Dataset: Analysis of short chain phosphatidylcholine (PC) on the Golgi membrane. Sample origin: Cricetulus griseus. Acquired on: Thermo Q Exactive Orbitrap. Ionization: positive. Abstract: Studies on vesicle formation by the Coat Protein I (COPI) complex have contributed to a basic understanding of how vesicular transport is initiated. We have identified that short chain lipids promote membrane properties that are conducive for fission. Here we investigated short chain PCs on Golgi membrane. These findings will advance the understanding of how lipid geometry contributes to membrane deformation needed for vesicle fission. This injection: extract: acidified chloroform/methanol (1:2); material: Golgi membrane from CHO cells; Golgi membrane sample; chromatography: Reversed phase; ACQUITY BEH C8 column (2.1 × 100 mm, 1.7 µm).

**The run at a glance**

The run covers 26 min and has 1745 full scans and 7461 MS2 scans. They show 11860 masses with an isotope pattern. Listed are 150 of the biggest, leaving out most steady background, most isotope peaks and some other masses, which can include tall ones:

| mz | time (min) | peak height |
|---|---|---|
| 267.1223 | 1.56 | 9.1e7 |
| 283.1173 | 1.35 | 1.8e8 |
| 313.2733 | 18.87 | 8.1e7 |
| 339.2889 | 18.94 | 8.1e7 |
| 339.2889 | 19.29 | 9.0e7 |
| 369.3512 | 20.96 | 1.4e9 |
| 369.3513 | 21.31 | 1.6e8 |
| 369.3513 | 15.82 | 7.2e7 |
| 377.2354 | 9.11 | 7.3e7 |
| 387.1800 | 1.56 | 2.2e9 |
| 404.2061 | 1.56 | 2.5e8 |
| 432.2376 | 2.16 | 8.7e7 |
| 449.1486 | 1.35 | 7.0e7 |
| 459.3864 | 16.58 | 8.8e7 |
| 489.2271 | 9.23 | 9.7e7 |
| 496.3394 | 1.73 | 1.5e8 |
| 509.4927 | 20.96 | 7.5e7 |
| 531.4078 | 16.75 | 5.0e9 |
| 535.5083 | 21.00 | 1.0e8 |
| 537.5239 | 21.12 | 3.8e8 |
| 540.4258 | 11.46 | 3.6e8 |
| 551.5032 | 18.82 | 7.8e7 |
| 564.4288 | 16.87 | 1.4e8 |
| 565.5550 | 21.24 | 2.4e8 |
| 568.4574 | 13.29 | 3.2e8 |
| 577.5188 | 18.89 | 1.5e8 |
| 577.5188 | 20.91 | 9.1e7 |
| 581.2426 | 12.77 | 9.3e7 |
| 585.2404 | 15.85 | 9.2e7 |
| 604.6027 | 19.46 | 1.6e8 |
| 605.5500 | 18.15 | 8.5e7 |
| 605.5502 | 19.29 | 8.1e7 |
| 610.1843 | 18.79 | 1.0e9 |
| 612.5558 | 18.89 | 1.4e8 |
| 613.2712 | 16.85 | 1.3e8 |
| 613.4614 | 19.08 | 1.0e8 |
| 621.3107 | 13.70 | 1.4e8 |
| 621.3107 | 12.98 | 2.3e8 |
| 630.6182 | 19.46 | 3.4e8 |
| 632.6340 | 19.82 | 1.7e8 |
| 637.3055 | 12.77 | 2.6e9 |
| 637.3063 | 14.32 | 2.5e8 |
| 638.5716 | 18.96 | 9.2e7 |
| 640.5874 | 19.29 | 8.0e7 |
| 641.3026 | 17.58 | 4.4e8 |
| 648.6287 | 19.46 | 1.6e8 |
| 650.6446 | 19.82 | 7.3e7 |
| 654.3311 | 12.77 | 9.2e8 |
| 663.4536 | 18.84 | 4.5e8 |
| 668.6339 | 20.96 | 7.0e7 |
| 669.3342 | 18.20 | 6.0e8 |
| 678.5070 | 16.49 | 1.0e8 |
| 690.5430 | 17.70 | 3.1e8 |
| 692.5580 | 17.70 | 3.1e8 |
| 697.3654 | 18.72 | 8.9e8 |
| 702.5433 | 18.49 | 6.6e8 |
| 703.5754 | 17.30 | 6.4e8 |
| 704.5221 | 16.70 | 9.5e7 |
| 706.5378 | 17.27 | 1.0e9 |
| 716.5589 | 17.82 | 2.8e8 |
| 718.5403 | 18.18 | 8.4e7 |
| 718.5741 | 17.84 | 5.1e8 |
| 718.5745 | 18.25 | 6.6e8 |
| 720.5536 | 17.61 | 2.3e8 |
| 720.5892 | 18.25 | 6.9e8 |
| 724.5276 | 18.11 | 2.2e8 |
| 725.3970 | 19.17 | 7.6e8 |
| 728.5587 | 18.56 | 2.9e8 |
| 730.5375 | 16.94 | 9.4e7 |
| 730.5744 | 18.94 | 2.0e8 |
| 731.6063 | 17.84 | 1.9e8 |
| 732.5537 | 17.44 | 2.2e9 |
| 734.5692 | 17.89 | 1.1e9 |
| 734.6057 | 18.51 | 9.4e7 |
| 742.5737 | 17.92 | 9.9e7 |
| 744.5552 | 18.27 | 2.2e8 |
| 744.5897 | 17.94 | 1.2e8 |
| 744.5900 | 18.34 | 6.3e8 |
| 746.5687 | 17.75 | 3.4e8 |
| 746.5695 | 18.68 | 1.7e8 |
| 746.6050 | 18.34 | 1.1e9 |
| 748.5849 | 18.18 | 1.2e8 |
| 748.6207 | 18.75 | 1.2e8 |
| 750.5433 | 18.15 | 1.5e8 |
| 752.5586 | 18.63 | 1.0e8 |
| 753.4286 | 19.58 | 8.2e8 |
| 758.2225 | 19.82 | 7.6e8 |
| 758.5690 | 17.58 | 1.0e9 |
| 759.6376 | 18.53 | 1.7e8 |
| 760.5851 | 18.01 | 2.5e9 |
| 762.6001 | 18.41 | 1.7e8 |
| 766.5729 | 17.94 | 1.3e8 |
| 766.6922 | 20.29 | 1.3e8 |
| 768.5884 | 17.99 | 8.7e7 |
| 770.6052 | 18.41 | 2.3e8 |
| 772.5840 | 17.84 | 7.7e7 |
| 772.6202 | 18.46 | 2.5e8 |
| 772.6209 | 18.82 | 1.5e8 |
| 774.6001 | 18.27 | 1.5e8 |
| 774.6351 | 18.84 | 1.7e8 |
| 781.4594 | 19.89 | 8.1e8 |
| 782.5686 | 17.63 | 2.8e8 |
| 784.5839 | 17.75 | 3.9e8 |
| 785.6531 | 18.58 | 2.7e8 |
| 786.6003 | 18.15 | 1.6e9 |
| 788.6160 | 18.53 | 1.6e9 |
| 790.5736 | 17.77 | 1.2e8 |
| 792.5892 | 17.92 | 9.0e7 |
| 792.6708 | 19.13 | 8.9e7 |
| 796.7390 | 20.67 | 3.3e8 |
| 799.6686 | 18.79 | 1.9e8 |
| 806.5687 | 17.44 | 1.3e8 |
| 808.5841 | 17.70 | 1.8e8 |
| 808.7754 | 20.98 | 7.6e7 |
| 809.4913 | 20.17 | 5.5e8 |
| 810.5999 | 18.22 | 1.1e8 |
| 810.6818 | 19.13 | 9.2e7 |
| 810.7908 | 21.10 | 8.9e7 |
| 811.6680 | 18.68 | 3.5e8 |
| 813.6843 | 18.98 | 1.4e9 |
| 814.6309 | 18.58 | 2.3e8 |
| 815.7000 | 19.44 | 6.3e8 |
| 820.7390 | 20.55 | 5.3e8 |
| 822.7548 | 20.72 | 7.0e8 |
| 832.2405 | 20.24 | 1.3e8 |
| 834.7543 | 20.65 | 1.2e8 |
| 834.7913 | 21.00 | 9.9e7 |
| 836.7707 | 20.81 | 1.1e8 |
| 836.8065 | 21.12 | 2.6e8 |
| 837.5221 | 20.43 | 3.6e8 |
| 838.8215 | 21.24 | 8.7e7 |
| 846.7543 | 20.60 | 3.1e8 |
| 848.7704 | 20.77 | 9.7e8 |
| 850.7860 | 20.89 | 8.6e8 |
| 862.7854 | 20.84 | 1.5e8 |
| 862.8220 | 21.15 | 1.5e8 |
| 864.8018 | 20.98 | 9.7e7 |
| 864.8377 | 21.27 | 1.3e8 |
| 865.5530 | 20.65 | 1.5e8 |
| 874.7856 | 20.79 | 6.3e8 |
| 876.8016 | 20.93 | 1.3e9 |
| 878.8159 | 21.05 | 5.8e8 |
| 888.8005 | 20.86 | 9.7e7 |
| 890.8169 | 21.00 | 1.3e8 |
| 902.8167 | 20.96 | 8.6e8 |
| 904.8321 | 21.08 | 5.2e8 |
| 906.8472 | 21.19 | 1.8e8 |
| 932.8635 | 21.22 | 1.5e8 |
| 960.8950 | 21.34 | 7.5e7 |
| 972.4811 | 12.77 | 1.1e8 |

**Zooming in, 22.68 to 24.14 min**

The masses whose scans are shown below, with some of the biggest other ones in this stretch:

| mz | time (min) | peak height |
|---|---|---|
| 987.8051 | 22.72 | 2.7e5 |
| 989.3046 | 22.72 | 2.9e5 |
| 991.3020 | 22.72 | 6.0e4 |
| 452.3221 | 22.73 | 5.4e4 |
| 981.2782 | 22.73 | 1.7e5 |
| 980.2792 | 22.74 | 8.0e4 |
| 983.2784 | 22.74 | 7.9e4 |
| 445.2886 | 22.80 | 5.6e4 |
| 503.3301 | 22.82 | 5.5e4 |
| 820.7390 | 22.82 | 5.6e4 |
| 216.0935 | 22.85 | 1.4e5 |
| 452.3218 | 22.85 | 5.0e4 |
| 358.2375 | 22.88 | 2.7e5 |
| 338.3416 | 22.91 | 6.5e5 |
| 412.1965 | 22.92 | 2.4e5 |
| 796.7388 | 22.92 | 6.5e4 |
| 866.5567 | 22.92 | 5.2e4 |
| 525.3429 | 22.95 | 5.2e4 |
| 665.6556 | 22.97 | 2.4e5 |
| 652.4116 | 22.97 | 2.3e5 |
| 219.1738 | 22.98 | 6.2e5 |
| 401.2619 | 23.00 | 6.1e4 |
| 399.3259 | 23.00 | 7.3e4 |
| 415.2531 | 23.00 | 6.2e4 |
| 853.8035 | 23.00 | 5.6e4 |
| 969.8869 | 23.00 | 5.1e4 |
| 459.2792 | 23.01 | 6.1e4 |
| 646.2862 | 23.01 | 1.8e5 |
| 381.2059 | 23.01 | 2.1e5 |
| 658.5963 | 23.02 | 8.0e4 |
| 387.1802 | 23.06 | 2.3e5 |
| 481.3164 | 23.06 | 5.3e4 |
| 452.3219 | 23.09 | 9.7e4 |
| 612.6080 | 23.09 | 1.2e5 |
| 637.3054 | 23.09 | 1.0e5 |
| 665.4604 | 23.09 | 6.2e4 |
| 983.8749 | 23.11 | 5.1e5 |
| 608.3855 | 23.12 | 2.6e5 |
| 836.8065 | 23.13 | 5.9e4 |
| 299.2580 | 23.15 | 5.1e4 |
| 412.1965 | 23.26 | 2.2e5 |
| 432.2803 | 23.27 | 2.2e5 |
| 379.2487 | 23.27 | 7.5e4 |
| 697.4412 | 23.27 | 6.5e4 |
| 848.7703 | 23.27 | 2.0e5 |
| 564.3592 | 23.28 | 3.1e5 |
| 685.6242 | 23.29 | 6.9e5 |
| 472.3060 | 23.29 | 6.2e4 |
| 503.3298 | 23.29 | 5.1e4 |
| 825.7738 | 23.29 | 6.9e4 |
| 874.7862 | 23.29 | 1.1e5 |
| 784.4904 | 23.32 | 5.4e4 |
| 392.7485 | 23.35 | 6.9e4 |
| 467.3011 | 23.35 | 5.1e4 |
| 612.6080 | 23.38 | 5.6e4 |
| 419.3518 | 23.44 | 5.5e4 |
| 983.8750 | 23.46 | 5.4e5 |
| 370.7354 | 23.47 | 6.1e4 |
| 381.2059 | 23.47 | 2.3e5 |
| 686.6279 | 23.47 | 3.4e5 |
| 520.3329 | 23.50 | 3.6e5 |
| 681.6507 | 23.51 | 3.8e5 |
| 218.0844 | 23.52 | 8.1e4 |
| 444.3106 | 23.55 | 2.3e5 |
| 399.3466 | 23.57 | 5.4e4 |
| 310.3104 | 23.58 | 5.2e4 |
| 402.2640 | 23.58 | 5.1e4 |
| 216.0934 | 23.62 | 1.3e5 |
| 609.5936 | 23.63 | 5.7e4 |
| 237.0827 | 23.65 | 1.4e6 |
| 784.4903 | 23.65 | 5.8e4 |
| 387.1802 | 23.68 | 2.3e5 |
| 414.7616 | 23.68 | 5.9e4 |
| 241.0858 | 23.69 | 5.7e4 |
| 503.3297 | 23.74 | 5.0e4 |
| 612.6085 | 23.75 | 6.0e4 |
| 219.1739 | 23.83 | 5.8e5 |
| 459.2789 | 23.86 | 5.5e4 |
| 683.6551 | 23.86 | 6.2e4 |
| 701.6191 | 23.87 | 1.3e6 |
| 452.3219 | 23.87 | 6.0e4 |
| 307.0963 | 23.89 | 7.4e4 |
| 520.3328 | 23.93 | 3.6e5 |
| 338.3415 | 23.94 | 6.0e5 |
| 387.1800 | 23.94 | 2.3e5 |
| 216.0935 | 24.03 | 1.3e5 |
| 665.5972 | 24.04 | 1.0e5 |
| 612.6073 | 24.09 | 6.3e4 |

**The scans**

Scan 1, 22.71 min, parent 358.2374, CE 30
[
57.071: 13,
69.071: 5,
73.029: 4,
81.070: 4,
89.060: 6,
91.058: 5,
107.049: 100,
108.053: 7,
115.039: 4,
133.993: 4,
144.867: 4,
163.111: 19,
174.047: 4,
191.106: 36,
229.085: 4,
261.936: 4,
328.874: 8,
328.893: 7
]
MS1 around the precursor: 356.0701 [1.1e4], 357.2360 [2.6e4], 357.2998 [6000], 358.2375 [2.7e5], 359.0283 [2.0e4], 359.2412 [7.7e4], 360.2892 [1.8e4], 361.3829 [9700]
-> C22H32NO3+; most likely C22H28O3 as [M+NH4]+. No structure assigned. (p = 0.96).
Assigned peaks: 57.071 C4H9+; 69.071 C5H9+; 73.029 C3H5O2+; 107.049 C7H7O+; 163.111 C11H15O+; 191.106 C12H15O2+
Candidates for C22H28O3 [M+NH4]+, with the chance of each: (4-tert-butylphenyl) 2-(4-tert-butylphenoxy)acetate, CC(C)(C)c1ccc(OCC(=O)Oc2ccc(C(C)(C)C)cc2)cc1 (0.06); CC(C)(C)c1cc(Cc2ccc(OC=O)c(C(C)(C)C)c2)ccc1O (in silico) (0.05); not listed (0.89)

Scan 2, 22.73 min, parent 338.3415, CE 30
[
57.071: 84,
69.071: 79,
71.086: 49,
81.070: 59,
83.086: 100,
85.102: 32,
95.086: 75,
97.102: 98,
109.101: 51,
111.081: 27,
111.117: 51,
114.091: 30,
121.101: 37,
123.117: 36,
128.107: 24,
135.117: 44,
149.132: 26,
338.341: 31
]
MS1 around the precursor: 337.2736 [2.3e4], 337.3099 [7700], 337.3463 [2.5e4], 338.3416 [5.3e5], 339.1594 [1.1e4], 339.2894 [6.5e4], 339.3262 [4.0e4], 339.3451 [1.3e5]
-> C22H44NO+; most likely C22H43NO as [M+H]+. No structure assigned. (p = 0.94). Likely class: Fatty Acyls.
Assigned peaks: 57.071 C4H9+; 69.071 C5H9+; 71.086 C5H11+; 81.070 C6H9+; 83.086 C6H11+; 85.102 C6H13+; 95.086 C7H11+; 97.102 C7H13+; 109.101 C8H13+; 111.081 C7H11O+; 111.117 C8H15+; 114.091 C6H12NO+; 121.101 C9H13+; 128.107 C7H14NO+; 135.117 C10H15+; 149.132 C11H17+; 338.341 precursor

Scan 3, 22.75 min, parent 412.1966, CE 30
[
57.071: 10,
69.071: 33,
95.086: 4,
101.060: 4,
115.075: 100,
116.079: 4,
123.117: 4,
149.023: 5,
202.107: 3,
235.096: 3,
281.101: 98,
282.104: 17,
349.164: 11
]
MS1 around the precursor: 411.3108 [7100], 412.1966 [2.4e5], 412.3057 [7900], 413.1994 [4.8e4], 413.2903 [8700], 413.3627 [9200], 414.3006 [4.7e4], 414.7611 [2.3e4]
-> C20H30NO8+; most likely C20H26O8 as [M+NH4]+. No structure assigned. (p = 0.96). Likely class: Benzene and substituted derivatives.
Assigned peaks: 57.071 C4H9+; 69.071 C5H9+; 115.075 C6H11O2+; 149.023 C8H5O3+; 281.101 C14H17O6+

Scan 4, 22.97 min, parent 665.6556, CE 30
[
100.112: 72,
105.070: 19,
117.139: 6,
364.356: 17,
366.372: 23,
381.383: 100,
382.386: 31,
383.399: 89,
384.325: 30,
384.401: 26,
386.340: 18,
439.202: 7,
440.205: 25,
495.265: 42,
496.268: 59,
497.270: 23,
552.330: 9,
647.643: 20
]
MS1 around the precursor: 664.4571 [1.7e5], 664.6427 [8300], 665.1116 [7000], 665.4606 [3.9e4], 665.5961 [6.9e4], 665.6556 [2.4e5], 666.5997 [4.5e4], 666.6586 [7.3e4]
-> C42H85N2O3+; most likely C42H84N2O3 as [M+H]+. No structure assigned.

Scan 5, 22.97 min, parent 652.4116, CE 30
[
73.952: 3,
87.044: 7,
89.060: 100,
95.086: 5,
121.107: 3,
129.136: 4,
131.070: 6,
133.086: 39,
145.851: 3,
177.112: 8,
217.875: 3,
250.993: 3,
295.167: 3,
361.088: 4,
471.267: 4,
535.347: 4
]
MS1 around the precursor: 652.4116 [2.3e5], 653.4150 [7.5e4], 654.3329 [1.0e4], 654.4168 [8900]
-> [M+NH4]+ of C28H58O15, probably HO-PEG14-OH, OCCOCCOCCOCCOCCOCCOCCOCCOCCOCCOCCOCCOCCOCCO. (p = 0.84). Likely class: Organooxygen compounds.
Assigned peaks: 87.044 C4H7O2+; 89.060 C4H9O2+ from *CCOCCO; 95.086 C7H11+; 131.070 C6H11O3+; 133.086 C6H13O3+ from *CCOCCOCCO; 177.112 C8H17O4+ from *CCOCCOCCOCCO
Candidates for C28H58O15 [M+NH4]+, with the chance of each: HO-PEG14-OH, OCCOCCOCCOCCOCCOCCOCCOCCOCCOCCOCCOCCOCCOCCO (0.84); not listed (0.16)

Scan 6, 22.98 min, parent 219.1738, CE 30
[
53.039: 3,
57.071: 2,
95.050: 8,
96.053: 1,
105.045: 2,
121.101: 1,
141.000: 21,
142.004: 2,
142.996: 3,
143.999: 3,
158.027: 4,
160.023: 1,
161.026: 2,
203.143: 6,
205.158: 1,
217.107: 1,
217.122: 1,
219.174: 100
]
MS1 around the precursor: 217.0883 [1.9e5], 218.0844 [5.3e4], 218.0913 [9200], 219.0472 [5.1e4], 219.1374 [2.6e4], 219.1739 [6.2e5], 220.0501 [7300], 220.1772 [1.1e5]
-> Tentative composition C15H23O+.

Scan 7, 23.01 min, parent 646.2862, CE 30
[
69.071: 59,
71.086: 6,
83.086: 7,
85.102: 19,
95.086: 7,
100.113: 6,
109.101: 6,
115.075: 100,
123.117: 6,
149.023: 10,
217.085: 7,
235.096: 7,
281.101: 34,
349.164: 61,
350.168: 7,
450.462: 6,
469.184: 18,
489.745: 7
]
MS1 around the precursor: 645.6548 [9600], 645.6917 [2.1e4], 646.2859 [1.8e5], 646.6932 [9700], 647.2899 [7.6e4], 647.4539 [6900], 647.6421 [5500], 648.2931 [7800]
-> Tentative composition C33H44NO12+. (p = 0.51).
Assigned peaks: 69.071 C5H9+; 71.086 C5H11+; 83.086 C6H11+; 85.102 C6H13+; 95.086 C7H11+; 109.101 C8H13+; 115.075 C6H11O2+; 149.023 C8H5O3+; 349.164 C19H25O6+

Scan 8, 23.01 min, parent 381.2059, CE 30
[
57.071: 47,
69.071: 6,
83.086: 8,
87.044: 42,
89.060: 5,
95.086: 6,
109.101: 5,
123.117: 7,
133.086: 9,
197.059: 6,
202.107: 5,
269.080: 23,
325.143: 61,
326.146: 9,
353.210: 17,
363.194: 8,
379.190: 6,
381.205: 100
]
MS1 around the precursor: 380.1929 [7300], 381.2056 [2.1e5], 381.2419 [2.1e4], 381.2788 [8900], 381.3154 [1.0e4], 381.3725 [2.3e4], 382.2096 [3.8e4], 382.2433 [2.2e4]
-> C24H29O4+; most likely C24H28O4 as [M+H]+. No structure assigned. (p = 0.84).
Assigned peaks: 57.071 C4H9+; 69.071 C5H9+; 83.086 C6H11+; 87.044 C4H7O2+; 95.086 C7H11+; 109.101 C8H13+; 197.059 C13H9O2+; 381.205 precursor

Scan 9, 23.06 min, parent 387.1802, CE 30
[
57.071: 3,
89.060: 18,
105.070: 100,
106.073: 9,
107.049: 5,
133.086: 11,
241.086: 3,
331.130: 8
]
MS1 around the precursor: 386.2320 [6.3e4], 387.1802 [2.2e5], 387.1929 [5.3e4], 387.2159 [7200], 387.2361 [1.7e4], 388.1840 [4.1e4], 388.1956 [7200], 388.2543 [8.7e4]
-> C22H27O6+; most likely C22H26O6 as [M+H]+. No structure assigned. (p = 0.88).
Assigned peaks: 105.070 C8H9+; 107.049 C7H7O+
Candidates for C22H26O6 [M+H]+, with the chance of each: Cc1ccc(C2OC3COC(c4ccc(C)cc4)OC3C(C(O)CO)O2)cc1 (0.45); CC1(c2ccccc2)OC2COC(C)(c3ccccc3)OC2C(C(O)CO)O1 (0.06); Cc1ccc(COC2OC3COC(c4ccc(C)cc4)OC3C(O)C2O)cc1 (0.06); Cc1ccc(C2OCC(C3OC(c4ccc(C)cc4)OC3C(O)CO)O2)cc1 (0.05); Tofogliflozin, CCc1ccc(Cc2ccc3c(c2)C2(OC3)OC(CO)C(O)C(O)C2O)cc1 (0.04); not listed (0.34)

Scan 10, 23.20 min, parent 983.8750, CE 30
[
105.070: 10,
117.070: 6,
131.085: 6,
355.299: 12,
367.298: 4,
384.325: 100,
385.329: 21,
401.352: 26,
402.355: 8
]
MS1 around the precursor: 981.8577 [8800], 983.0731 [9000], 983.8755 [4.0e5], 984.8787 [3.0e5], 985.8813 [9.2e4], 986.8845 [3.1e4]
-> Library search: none. Formula: undetermined. Fragments with one fitting formula: 131.085 C10H11+, 117.070 C9H9+, 105.070 C8H9+.

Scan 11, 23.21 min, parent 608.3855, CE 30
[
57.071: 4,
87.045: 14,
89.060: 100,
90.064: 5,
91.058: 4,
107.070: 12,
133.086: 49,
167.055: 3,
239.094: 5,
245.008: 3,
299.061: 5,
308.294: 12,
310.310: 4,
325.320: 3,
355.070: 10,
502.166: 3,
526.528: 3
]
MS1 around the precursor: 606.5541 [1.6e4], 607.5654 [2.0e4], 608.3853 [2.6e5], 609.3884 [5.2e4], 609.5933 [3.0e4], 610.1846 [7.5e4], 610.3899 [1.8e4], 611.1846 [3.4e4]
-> C26H54O14, seen as [M+NH4]+; assigned to HO-PEG13-OH, OCCOCCOCCOCCOCCOCCOCCOCCOCCOCCOCCOCCOCCO. (p = 0.92). Likely class: Organooxygen compounds.
Assigned peaks: 57.071 C4H9+; 87.045 C4H7O2+; 89.060 C4H9O2+ from *CCOCCO; 107.070 C4H11O3+ from *OCCOCCO; 133.086 C6H13O3+ from *CCOCCOCCO; 299.061 C9H15O11+
Candidates for C26H54O14 [M+NH4]+, with the chance of each: HO-PEG13-OH, OCCOCCOCCOCCOCCOCCOCCOCCOCCOCCOCCOCCOCCO (0.92); not listed (0.08)

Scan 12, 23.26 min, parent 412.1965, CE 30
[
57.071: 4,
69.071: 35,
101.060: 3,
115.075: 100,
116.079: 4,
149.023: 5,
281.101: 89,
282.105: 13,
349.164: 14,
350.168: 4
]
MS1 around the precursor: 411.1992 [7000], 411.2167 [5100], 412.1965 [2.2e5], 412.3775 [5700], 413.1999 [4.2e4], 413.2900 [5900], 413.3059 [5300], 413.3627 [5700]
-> C20H30NO8+; most likely C20H26O8 as [M+NH4]+. No structure assigned. (p = 0.96). Likely class: Benzene and substituted derivatives.
Assigned peaks: 57.071 C4H9+; 69.071 C5H9+; 115.075 C6H11O2+; 149.023 C8H5O3+

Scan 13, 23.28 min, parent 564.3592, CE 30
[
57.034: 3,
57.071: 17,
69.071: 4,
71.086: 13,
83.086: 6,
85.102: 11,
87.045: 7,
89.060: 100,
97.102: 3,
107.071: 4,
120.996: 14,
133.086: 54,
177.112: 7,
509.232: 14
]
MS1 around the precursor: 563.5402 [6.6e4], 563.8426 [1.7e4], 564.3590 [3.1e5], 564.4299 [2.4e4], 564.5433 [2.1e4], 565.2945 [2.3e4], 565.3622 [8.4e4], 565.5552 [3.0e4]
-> C24H50O13, seen as [M+NH4]+; assigned to dodecaethylene glycol, OCCOCCOCCOCCOCCOCCOCCOCCOCCOCCOCCOCCO. (p = 0.91). Likely class: Organooxygen compounds.
Assigned peaks: 57.071 C4H9+; 71.086 C5H11+; 83.086 C6H11+; 85.102 C6H13+; 87.045 C4H7O2+; 89.060 C4H9O2+ from *CCOCCO; 133.086 C6H13O3+ from *CCOCCOCCO; 177.112 C8H17O4+ from *CCOCCOCCOCCO
Candidates for C24H50O13 [M+NH4]+, with the chance of each: dodecaethylene glycol, OCCOCCOCCOCCOCCOCCOCCOCCOCCOCCOCCOCCO (0.91); not listed (0.09)

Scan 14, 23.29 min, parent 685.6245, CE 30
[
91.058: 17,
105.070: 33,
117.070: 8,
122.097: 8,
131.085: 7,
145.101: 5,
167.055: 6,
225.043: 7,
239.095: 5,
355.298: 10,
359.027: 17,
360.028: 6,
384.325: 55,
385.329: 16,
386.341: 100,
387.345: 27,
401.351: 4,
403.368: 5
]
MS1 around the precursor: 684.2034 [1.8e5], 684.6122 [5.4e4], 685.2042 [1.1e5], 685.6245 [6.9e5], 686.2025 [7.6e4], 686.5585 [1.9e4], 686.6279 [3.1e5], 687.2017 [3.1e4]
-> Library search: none. Tentative formulas, best first: C42H86O4P+, score 0.25. Fragments with one fitting formula: 145.101 C11H13+, 131.085 C10H11+, 122.097 C8H12N+, 117.070 C9H9+, 105.070 C8H9+.

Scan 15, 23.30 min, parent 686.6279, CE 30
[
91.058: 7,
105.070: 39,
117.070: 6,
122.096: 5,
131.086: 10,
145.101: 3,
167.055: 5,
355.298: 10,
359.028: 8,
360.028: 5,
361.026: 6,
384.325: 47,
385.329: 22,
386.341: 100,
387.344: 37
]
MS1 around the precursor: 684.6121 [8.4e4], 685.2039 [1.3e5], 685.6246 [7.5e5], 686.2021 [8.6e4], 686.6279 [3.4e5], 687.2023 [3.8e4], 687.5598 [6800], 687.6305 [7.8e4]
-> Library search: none. Tentative formulas, best first: C41H84NO6+, score 0.44. Fragments with one fitting formula: 131.086 C10H11+, 122.096 C8H12N+, 117.070 C9H9+, 105.070 C8H9+.

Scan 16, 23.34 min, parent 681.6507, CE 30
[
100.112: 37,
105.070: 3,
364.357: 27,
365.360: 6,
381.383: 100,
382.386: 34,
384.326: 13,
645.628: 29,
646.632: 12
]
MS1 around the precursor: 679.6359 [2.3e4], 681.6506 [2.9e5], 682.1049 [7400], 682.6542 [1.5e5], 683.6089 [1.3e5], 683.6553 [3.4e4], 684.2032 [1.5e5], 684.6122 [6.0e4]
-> The ion is C42H85N2O4+.

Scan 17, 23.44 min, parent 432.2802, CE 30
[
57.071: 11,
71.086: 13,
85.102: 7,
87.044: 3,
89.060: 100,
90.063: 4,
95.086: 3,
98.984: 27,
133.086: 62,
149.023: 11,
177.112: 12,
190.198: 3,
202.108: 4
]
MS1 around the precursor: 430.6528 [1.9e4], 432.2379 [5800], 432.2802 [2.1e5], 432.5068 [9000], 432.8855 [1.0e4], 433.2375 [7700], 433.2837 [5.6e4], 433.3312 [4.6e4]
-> [M+NH4]+ of C18H38O10, probably Nonaethylene glycol, OCCOCCOCCOCCOCCOCCOCCOCCOCCO. (p = 0.85). Likely class: Organooxygen compounds.
Assigned peaks: 57.071 C4H9+; 71.086 C5H11+; 85.102 C6H13+; 89.060 C4H9O2+ from *CCOCCO; 133.086 C6H13O3+ from *CCOCCOCCO; 149.023 C8H5O3+; 177.112 C8H17O4+ from *CCOCCOCCOCCO
Candidates for C18H38O10 [M+NH4]+, with the chance of each: Nonaethylene glycol, OCCOCCOCCOCCOCCOCCOCCOCCOCCO (0.85); not listed (0.15)

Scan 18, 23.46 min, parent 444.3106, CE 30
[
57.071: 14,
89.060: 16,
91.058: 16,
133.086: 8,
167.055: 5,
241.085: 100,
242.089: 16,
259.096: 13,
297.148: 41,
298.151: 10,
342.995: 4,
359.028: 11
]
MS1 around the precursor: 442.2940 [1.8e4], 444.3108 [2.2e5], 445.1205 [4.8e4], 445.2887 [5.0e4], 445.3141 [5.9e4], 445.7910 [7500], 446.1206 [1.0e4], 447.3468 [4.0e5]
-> C27H42NO4+; most likely C27H38O4 as [M+NH4]+. No structure assigned.

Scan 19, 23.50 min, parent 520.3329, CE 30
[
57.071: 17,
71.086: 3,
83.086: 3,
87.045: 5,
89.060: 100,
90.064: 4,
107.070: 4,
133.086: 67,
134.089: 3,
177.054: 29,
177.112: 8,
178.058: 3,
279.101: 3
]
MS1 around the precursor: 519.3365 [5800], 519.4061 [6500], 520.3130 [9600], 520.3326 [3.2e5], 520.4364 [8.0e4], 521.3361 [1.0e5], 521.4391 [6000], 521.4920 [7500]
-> C22H46O12, [M+NH4]+: undecaethylene glycol or an isomer (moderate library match). OCCOCCOCCOCCOCCOCCOCCOCCOCCOCCOCCO. Compound class: Organic oxygen compounds / Organooxygen compounds.
Assigned peaks: 87.045 C4H7O2+; 89.060 C4H9O2+; 133.086 C6H13O3+; 177.112 C8H17O4+

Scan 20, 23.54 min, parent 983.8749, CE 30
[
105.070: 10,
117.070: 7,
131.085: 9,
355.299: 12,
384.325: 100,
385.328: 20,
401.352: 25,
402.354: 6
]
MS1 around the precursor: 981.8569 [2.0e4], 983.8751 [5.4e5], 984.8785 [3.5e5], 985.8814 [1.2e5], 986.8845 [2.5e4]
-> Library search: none. Formula: undetermined. Fragments with one fitting formula: 131.085 C10H11+, 117.070 C9H9+, 105.070 C8H9+.

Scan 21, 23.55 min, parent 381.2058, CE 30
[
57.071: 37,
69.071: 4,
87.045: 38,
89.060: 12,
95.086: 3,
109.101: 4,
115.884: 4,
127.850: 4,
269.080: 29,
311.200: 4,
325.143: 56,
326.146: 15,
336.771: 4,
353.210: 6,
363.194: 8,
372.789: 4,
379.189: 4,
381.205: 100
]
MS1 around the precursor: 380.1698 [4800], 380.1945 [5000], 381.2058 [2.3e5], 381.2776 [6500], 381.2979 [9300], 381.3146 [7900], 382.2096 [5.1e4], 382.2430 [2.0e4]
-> C24H29O4+; most likely C24H28O4 as [M+H]+. No structure assigned.

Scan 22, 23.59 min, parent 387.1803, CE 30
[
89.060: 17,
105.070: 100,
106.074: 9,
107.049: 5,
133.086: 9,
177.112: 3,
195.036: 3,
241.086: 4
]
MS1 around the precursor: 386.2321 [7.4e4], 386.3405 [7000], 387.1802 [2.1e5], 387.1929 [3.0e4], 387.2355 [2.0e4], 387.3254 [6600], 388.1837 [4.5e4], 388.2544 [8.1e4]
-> C22H27O6+; most likely C22H26O6 as [M+H]+. No structure assigned. (p = 0.88).
Assigned peaks: 105.070 C8H9+; 107.049 C7H7O+; 241.086 C15H13O3+
Candidates for C22H26O6 [M+H]+, with the chance of each: Cc1ccc(C2OC3COC(c4ccc(C)cc4)OC3C(C(O)CO)O2)cc1 (0.45); CC1(c2ccccc2)OC2COC(C)(c3ccccc3)OC2C(C(O)CO)O1 (0.06); Cc1ccc(COC2OC3COC(c4ccc(C)cc4)OC3C(O)C2O)cc1 (0.06); Cc1ccc(C2OCC(C3OC(c4ccc(C)cc4)OC3C(O)CO)O2)cc1 (0.05); Tofogliflozin, CCc1ccc(Cc2ccc3c(c2)C2(OC3)OC(CO)C(O)C(O)C2O)cc1 (0.04); not listed (0.34)

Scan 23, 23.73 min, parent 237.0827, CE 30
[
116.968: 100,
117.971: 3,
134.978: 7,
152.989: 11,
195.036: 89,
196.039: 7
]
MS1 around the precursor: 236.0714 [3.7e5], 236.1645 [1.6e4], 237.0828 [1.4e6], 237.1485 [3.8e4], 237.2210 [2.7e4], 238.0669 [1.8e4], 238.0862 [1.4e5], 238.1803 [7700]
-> Reads as inorganic or metal-containing ion. (p = 0.93)

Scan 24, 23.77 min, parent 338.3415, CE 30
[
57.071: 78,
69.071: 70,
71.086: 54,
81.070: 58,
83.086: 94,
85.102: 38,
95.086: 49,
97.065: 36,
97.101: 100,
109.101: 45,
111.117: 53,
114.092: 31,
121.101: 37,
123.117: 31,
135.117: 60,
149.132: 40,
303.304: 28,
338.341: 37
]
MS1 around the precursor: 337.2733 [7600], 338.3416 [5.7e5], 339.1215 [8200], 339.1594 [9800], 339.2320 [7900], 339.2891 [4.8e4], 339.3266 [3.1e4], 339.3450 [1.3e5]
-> C22H44NO+; most likely C22H43NO as [M+H]+. No structure assigned. (p = 0.94). Likely class: Fatty Acyls.
Assigned peaks: 57.071 C4H9+; 69.071 C5H9+; 71.086 C5H11+; 81.070 C6H9+; 83.086 C6H11+; 85.102 C6H13+; 95.086 C7H11+; 97.065 C6H9O+; 97.101 C7H13+; 109.101 C8H13+; 111.117 C8H15+; 114.092 C6H12NO+; 121.101 C9H13+; 135.117 C10H15+; 149.132 C11H17+; 303.304 C22H39+ (H2O + NH3 lost); 338.341 precursor

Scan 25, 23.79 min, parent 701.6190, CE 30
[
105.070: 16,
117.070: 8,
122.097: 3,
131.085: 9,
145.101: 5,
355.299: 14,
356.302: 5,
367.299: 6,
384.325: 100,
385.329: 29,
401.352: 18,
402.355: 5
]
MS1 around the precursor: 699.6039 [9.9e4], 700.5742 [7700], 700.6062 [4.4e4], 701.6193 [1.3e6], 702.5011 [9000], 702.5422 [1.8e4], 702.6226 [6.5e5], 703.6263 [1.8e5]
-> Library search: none. Tentative formulas, best first: C44H81N2O4+, score 0.72. Under C44H81N2O4+: assigned product ions: 367.299 C26H39O+, 355.299 C25H39O+, 145.101 C11H13+, 131.085 C10H11+, 117.070 C9H9+, 105.070 C8H9+.

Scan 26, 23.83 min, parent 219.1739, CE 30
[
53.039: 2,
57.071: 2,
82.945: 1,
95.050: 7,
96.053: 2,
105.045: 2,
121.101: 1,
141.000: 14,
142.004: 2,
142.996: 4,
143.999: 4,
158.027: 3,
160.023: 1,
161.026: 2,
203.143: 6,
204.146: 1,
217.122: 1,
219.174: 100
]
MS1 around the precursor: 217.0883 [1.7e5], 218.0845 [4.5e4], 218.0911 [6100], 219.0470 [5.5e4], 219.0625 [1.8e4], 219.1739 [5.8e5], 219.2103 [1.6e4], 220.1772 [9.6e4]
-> Tentative composition C15H23O+.

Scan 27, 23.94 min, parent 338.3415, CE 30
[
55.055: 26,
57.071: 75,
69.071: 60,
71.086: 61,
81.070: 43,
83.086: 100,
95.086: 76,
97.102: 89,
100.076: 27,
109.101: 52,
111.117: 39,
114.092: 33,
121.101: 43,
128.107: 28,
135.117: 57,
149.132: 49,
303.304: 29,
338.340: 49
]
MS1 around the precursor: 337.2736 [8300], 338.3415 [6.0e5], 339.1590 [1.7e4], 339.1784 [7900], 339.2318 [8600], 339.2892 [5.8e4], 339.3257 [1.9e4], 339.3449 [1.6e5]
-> Lipid FA 22:1 amide (C22H43NO, [M+H]+), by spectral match. Belongs to fatty acid amide.
Assigned peaks: 55.055 C4H7+; 57.071 C4H9+; 69.071 C5H9+; 71.086 C5H11+; 81.070 C6H9+; 83.086 C6H11+; 95.086 C7H11+; 97.102 C7H13+; 100.076 C5H10NO+; 109.101 C8H13+; 111.117 C8H15+; 114.092 C6H12NO+; 121.101 C9H13+; 128.107 C7H14NO+; 135.117 C10H15+; 149.132 C11H17+; 303.304 C22H39+ (H2O + NH3 lost); 338.340 precursor

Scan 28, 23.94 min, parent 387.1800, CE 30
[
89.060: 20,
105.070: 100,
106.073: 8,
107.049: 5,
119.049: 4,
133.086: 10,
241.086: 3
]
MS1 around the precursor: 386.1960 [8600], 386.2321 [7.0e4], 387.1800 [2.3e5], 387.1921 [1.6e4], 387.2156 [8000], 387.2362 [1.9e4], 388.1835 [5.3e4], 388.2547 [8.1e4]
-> Tentative composition C22H27O6+. (p = 0.90).
Assigned peaks: 105.070 C8H9+; 107.049 C7H7O+

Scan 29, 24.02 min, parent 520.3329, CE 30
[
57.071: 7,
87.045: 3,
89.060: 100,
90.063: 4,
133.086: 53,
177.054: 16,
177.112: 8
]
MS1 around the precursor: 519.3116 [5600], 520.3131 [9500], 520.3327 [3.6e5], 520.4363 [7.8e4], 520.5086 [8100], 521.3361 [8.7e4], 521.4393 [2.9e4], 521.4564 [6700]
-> [M+NH4]+ of C22H46O12. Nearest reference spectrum undecaethylene glycol, OCCOCCOCCOCCOCCOCCOCCOCCOCCOCCOCCO; the fit is partial, so an isomer is as likely. Compound class: Organooxygen compounds.
Assigned peaks: 87.045 C4H7O2+; 89.060 C4H9O2+; 133.086 C6H13O3+; 177.112 C8H17O4+

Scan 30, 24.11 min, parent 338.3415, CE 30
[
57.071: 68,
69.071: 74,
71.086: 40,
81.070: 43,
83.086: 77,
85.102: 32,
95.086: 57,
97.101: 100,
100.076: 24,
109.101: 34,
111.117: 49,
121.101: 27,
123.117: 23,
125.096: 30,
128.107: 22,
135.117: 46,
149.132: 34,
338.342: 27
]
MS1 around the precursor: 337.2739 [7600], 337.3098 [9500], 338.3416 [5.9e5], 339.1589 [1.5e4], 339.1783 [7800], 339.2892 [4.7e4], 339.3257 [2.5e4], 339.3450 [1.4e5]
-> C22H44NO+; most likely C22H43NO as [M+H]+. No structure assigned. (p = 0.94). Likely class: Fatty Acyls.
Assigned peaks: 57.071 C4H9+; 69.071 C5H9+; 71.086 C5H11+; 81.070 C6H9+; 83.086 C6H11+; 85.102 C6H13+; 95.086 C7H11+; 97.101 C7H13+; 100.076 C5H10NO+; 109.101 C8H13+; 111.117 C8H15+; 121.101 C9H13+; 125.096 C8H13O+; 128.107 C7H14NO+; 135.117 C10H15+; 149.132 C11H17+; 338.342 precursor

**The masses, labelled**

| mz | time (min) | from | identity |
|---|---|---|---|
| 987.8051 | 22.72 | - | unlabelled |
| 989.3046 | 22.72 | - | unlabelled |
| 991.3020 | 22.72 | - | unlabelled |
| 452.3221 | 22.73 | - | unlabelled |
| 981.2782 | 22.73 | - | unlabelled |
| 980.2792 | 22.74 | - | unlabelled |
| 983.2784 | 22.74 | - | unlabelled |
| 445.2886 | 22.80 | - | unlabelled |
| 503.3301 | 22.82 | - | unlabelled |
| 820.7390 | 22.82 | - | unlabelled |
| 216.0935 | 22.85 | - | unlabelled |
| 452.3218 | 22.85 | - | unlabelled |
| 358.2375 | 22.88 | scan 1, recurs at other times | probably C22H28O3 [M+NH4]+ (perhaps background, or a peak's tail) |
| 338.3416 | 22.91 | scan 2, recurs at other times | probably C22H43NO [M+H]+ (perhaps background, or a peak's tail) |
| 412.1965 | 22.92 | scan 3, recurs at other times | probably C20H26O8 [M+NH4]+ (perhaps background, or a peak's tail) |
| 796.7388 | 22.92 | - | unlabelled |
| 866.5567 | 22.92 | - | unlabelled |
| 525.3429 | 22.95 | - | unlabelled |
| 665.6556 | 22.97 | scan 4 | probably C42H84N2O3 [M+H]+ |
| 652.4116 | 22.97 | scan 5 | likely HO-PEG14-OH, C28H58O15 [M+NH4]+, usually a lab contaminant |
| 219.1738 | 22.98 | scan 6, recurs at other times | tentatively C15H23O+ (perhaps background, or a peak's tail) |
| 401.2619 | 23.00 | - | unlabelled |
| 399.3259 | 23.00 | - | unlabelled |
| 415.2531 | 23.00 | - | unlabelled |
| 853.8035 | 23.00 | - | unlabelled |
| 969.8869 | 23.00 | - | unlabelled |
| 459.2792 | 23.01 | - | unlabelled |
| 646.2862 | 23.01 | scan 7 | tentatively C33H44NO12+ |
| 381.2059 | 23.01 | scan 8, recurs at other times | probably C24H28O4 [M+H]+ (perhaps background, or a peak's tail) |
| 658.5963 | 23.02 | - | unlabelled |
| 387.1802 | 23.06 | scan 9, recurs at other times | probably C22H26O6 [M+H]+ (perhaps background, or a peak's tail) |
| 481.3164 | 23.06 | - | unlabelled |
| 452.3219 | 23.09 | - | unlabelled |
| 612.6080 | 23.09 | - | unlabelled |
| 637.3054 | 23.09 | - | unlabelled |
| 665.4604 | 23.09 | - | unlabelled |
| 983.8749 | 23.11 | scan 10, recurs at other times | unlabelled (perhaps background, or a peak's tail) |
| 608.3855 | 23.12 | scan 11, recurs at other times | HO-PEG13-OH, C26H54O14 [M+NH4]+, usually a lab contaminant (perhaps background, or a peak's tail) |
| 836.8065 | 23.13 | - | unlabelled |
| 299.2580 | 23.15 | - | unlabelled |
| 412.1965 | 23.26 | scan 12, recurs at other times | probably C20H26O8 [M+NH4]+ (perhaps background, or a peak's tail) |
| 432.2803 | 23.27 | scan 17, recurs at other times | likely Nonaethylene glycol, C18H38O10 [M+NH4]+, usually a lab contaminant (perhaps background, or a peak's tail) |
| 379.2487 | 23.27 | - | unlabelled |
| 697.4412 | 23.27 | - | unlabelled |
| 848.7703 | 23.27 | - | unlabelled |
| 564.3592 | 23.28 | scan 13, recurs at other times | dodecaethylene glycol, C24H50O13 [M+NH4]+, usually a lab contaminant (perhaps background, or a peak's tail) |
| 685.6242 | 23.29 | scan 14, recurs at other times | unlabelled (perhaps background, or a peak's tail) |
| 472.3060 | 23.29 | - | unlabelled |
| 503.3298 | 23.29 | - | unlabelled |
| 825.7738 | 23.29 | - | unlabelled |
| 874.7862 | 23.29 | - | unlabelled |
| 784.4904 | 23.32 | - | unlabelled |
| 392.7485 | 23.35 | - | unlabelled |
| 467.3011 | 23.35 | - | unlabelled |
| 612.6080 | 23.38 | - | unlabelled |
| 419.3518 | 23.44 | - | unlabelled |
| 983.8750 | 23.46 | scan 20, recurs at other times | unlabelled (perhaps background, or a peak's tail) |
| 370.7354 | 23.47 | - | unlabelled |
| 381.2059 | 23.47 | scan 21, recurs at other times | probably C24H28O4 [M+H]+ (perhaps background, or a peak's tail) |
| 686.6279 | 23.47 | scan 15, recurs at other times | unlabelled (perhaps background, or a peak's tail) |
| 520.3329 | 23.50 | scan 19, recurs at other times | tentatively undecaethylene glycol or an isomer, C22H46O12 [M+NH4]+, usually a lab contaminant (perhaps background, or a peak's tail) |
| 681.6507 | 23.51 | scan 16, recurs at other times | probably C42H85N2O4+ (perhaps background, or a peak's tail) |
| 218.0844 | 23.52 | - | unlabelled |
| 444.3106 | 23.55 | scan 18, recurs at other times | probably C27H38O4 [M+NH4]+ (perhaps background, or a peak's tail) |
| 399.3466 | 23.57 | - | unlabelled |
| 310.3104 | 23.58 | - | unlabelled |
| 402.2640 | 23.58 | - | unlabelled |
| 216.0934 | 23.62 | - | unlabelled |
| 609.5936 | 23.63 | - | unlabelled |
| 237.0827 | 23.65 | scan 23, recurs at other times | probably an inorganic or metal-containing ion (perhaps background, or a peak's tail) |
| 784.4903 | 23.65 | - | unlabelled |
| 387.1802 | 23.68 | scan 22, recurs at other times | probably C22H26O6 [M+H]+ (perhaps background, or a peak's tail) |
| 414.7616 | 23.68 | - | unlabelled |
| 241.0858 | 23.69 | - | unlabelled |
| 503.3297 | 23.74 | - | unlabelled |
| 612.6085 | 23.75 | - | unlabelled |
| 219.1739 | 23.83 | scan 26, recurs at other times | tentatively C15H23O+ (perhaps background, or a peak's tail) |
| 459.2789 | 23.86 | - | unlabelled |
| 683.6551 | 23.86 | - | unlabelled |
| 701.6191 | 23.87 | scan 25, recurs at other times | unlabelled (perhaps background, or a peak's tail) |
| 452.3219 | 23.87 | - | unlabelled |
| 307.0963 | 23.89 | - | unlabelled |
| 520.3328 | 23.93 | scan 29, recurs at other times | tentatively undecaethylene glycol or an isomer, C22H46O12 [M+NH4]+, usually a lab contaminant (perhaps background, or a peak's tail) |
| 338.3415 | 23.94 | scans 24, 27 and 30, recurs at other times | putatively FA 22:1 amide, C22H43NO [M+H]+, usually a lab contaminant (perhaps background, or a peak's tail) |
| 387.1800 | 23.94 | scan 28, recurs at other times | tentatively C22H27O6+ (perhaps background, or a peak's tail) |
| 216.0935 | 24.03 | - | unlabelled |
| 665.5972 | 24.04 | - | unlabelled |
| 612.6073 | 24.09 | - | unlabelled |